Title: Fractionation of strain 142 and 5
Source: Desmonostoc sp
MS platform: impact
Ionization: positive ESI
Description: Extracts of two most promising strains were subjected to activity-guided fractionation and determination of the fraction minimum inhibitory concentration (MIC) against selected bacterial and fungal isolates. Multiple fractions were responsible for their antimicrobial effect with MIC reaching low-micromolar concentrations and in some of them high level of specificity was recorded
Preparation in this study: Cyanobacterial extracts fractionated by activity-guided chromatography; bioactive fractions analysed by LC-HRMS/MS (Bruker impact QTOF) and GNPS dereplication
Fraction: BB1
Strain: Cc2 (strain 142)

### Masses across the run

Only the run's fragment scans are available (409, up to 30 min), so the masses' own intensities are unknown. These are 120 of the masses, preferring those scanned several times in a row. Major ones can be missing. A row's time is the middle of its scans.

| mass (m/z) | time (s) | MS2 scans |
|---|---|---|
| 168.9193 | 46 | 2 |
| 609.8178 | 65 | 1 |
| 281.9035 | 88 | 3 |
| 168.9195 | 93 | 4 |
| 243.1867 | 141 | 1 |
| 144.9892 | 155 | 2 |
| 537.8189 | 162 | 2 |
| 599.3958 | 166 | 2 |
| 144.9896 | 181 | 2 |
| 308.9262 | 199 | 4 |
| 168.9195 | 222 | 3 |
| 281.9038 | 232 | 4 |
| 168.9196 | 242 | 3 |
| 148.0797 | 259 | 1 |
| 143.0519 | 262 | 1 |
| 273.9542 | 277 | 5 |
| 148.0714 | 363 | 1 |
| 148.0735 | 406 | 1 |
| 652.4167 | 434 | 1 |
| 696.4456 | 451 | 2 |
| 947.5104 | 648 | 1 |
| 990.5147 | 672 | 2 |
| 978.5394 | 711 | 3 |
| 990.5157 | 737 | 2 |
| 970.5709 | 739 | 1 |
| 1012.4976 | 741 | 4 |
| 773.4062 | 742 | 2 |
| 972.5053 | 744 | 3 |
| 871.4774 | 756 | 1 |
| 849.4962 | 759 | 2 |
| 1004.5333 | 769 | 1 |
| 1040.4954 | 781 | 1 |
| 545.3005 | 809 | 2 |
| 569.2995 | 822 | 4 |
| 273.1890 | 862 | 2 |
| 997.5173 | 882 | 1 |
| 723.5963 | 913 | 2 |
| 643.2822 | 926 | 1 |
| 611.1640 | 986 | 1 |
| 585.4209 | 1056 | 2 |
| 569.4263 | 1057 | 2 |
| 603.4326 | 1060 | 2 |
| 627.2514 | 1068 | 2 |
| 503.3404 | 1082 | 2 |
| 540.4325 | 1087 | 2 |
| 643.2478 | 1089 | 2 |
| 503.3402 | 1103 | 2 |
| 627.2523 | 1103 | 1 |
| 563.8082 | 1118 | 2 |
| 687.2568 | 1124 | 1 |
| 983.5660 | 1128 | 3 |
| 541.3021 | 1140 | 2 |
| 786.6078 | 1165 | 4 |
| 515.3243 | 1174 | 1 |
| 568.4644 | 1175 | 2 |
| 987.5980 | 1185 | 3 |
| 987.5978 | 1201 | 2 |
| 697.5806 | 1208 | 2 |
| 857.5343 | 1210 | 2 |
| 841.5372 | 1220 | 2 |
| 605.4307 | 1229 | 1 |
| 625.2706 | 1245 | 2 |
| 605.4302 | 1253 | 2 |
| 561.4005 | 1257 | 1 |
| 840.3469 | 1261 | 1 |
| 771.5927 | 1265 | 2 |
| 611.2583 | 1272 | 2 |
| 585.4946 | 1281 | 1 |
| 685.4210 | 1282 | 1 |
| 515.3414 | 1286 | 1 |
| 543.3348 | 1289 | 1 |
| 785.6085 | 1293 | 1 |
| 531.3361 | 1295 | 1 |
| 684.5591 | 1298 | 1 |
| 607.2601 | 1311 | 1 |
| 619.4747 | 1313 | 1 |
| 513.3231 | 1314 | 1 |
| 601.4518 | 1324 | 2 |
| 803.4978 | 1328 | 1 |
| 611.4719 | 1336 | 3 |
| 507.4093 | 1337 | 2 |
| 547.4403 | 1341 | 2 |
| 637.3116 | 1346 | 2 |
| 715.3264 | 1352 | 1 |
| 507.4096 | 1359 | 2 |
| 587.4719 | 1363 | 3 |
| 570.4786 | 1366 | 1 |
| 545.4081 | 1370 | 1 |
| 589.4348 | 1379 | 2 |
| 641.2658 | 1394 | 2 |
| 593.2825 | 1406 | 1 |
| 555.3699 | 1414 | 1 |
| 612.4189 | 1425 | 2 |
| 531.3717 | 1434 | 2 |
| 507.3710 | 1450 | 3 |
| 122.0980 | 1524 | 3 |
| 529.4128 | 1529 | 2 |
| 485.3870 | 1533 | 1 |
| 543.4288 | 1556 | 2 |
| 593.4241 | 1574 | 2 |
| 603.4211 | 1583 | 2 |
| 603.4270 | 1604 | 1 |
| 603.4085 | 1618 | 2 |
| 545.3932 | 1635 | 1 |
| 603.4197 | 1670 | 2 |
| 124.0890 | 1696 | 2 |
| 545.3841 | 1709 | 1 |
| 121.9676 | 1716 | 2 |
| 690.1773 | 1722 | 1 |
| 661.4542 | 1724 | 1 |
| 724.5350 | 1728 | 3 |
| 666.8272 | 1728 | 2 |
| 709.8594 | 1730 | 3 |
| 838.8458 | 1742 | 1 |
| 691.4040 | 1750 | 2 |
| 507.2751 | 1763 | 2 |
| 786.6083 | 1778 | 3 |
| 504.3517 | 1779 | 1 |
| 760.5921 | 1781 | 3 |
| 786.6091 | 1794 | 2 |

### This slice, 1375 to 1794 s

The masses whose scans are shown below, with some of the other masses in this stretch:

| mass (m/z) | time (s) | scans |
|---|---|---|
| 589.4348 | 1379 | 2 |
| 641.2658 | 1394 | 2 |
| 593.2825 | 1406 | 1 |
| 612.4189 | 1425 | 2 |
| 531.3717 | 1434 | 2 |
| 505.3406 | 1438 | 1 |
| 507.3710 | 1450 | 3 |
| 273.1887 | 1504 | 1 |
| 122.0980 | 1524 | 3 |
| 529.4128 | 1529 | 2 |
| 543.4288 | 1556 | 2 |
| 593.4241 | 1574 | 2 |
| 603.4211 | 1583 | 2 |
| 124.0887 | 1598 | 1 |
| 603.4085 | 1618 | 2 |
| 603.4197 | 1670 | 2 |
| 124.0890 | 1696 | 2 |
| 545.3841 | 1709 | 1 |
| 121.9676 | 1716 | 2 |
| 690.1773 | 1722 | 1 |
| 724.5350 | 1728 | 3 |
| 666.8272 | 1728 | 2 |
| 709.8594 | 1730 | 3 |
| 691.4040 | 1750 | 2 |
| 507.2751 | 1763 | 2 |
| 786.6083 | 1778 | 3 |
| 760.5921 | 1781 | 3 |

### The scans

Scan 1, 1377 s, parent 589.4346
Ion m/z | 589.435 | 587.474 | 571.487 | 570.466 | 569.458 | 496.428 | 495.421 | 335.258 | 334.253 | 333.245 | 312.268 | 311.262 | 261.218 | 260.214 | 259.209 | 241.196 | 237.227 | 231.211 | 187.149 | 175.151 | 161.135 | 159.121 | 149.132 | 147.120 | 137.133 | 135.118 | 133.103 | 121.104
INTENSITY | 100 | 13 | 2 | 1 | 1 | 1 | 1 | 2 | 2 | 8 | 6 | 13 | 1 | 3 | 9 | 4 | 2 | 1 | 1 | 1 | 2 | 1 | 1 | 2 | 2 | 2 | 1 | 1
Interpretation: Fragments with one fitting formula: 135.118 C10H15+, 133.103 C10H13+, 121.104 C9H13+.

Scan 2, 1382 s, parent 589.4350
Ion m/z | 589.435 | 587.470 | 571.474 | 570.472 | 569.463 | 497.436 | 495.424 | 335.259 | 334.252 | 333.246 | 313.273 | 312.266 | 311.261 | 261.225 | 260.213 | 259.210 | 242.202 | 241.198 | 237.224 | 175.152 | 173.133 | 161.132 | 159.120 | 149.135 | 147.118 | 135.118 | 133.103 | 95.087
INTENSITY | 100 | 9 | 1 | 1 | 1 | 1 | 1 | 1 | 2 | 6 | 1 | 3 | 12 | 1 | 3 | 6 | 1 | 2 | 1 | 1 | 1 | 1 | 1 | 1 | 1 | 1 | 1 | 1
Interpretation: Fragments with one fitting formula: 149.135 C11H17+, 147.118 C11H15+, 95.087 C7H11+.

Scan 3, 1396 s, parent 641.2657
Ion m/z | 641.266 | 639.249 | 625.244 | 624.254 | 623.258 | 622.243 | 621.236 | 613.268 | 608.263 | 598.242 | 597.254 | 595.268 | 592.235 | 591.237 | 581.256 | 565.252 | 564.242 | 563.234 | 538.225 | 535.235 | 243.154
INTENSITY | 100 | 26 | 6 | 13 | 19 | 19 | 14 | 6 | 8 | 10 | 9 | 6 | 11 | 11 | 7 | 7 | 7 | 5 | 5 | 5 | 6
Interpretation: Ion formula probably C35H37N4O8+.
Fragment ions: 641.266: C35H37N4O8+ precursor | 623.258: C35H35N4O7+ | 613.268: C34H37N4O7+ | 565.252: C33H33N4O5+ | 563.234: C33H31N4O5+ | 243.154: C15H19N2O+

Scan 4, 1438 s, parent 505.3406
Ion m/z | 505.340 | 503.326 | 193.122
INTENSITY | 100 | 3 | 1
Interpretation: Ion formula probably C24H50NaO9+. Another ion of the same compound would help confirm this.

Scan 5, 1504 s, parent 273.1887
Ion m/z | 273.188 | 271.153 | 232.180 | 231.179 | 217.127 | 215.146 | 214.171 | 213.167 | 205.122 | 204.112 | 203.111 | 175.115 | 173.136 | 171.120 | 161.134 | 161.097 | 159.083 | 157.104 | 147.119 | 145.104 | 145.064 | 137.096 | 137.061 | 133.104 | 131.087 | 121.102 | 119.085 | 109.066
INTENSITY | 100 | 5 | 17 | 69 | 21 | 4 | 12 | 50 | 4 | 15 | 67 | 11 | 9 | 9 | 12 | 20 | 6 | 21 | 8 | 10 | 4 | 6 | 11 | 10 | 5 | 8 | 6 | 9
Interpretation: The ion is C18H25O2+.
Fragment ions: 273.188: C18H25O2+ precursor | 231.179: C16H23O+ | 215.146: C15H19O+ | 213.167: C16H21+ | 205.122: C13H17O2+ | 203.111: C13H15O2+ | 173.136: C13H17+ | 171.120: C13H15+ | 161.134: C12H17+ | 161.097: C11H13O+ | 159.083: C11H11O+ | 157.104: C12H13+ | 147.119: C11H15+ | 145.104: C11H13+ | 145.064: C10H9O+ | 137.096: C9H13O+ | 137.061: C8H9O2+ | 131.087: C10H11+ | 121.102: C9H13+ | 119.085: C9H11+ | 109.066: C7H9O+

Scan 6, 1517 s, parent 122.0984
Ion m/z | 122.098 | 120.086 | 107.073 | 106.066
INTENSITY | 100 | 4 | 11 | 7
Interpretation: [M+H]+ of C8H11N; best candidate, uncertain: N,N-Dimethylaniline, CN(C)c1ccccc1. Likely class: Pyridines and derivatives. This scan alone may not settle the call.
Fragment ions: 122.098: C8H12N+ precursor | 106.066: C7H8N+
Chance of each structure for C8H11N [M+H]+: 53% N,N-Dimethylaniline, CN(C)c1ccccc1 | 5% 2,4,6-Trimethylpyridine, Cc1cc(C)nc(C)c1 | 42% none of these

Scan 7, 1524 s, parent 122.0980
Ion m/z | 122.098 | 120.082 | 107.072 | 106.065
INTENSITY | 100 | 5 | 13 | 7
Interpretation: [M+H]+ of C8H11N; best candidate, uncertain: N,N-Dimethylaniline, CN(C)c1ccccc1. Likely class: Pyridines and derivatives. This scan alone may not settle the call.
Fragment ions: 122.098: C8H12N+ precursor | 106.065: C7H8N+
Chance of each structure for C8H11N [M+H]+: 55% N,N-Dimethylaniline, CN(C)c1ccccc1 | 5% 2,4,6-Trimethylpyridine, Cc1cc(C)nc(C)c1 | 40% none of these

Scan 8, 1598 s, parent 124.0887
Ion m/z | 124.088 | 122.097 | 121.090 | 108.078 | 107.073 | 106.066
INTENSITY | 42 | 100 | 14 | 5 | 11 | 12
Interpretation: Ion formula probably C6H10N3+.

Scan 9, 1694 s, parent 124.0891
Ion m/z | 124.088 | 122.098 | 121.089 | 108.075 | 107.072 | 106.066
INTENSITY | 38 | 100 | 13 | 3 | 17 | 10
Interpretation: Ion formula probably C6H10N3+.

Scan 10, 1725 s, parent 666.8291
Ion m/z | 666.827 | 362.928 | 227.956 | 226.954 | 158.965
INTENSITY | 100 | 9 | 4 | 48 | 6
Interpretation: Likely inorganic or metal-containing ion.

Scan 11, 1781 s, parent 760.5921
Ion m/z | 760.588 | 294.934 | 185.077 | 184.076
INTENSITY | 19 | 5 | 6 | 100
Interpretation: Ion C42H83NO8P+, likely [M+H]+ of C42H82NO8P; structure open. Likely class: Glycerophospholipids.

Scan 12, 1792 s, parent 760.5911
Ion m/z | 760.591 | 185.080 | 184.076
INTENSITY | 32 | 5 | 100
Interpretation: Ion C42H83NO8P+, likely [M+H]+ of C42H82NO8P; structure open. Likely class: Glycerophospholipids. This scan alone may not settle the call.

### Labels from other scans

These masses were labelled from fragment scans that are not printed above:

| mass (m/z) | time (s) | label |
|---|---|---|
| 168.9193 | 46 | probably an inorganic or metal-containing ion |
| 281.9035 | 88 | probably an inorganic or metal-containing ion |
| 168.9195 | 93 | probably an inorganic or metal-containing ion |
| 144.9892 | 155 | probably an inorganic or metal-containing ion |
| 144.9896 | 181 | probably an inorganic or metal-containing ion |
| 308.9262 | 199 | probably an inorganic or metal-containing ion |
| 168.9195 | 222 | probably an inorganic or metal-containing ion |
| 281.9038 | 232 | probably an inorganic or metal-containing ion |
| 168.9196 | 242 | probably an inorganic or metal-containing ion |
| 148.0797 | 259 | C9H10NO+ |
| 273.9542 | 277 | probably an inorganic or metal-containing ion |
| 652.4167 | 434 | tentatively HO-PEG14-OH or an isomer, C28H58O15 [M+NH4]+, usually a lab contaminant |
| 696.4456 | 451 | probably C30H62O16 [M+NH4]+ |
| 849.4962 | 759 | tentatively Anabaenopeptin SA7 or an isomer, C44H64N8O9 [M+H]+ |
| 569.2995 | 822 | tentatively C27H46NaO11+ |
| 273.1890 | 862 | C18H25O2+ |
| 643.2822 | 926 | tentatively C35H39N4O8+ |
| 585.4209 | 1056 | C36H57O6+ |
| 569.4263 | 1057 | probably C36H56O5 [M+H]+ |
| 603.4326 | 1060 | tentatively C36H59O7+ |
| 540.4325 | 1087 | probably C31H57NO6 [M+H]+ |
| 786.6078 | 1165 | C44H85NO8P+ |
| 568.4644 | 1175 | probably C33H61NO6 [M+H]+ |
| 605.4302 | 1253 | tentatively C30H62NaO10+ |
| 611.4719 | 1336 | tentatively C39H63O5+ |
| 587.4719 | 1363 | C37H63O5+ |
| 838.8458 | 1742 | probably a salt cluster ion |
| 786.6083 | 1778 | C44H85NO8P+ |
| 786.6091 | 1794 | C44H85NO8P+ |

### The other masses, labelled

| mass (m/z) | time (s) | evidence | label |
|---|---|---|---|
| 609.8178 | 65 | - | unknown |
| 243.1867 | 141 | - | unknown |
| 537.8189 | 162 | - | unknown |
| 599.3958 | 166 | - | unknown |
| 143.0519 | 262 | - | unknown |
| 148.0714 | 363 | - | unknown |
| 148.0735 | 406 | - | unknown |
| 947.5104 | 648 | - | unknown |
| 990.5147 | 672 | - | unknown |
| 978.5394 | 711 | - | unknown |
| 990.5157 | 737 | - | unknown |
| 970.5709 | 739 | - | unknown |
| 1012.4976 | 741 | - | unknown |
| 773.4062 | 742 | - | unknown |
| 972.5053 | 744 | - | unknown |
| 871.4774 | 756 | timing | probably [M+Na]+ of the molecule that gives 849.4962 (tentatively Anabaenopeptin SA7 or an isomer) |
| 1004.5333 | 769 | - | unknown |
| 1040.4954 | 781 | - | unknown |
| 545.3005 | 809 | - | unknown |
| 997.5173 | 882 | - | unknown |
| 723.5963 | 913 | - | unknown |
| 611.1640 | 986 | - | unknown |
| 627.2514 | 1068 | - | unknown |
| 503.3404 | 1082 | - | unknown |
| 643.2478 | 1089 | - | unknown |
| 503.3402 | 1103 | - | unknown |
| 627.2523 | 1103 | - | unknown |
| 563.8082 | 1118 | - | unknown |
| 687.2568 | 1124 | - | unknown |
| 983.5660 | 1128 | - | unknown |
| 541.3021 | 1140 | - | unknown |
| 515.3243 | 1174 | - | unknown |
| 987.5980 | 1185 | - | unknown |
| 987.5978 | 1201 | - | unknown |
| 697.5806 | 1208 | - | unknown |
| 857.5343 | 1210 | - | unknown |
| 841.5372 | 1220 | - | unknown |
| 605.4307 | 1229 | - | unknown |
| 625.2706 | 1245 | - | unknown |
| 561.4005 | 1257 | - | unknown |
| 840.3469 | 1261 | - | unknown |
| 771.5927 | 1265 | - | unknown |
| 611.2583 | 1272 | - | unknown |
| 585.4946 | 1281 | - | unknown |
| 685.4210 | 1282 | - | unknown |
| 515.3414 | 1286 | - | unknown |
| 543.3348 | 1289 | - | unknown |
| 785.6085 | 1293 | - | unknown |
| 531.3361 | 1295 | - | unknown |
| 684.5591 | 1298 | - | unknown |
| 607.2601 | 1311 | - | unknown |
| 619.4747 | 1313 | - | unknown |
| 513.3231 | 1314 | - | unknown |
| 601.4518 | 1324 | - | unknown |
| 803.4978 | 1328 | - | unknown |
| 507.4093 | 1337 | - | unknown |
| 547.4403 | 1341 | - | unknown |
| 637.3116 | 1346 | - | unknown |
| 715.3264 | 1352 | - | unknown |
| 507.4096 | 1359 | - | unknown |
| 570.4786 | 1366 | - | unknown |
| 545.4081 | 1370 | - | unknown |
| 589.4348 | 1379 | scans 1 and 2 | unknown |
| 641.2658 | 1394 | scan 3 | tentatively C35H37N4O8+ |
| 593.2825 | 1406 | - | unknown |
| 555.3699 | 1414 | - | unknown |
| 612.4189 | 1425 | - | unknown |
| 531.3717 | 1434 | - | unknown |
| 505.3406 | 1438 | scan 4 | tentatively C24H50NaO9+ |
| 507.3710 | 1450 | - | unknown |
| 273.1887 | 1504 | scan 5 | C18H25O2+ |
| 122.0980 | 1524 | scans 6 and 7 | tentatively N,N-Dimethylaniline, C8H11N [M+H]+, usually a lab contaminant |
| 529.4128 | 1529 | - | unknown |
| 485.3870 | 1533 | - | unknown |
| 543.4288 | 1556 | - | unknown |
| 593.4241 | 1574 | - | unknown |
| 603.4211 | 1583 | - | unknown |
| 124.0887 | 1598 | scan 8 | tentatively C6H10N3+ |
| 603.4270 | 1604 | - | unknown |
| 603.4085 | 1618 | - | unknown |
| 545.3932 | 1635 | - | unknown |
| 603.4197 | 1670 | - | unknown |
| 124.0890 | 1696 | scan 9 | tentatively C6H10N3+ |
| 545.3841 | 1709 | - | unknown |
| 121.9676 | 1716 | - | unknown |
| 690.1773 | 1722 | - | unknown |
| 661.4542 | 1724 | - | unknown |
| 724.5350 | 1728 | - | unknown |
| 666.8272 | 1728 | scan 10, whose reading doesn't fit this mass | unknown |
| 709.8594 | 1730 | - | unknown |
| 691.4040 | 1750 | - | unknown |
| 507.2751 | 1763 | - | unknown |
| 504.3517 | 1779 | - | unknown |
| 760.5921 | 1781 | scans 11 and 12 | probably C42H82NO8P [M+H]+ |

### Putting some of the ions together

- At 759 s, 2 masses probably come from one molecule, tentatively Anabaenopeptin SA7 or an isomer (C44H64N8O9): 849.4962 [M+H]+ and 871.4774 [M+Na]+.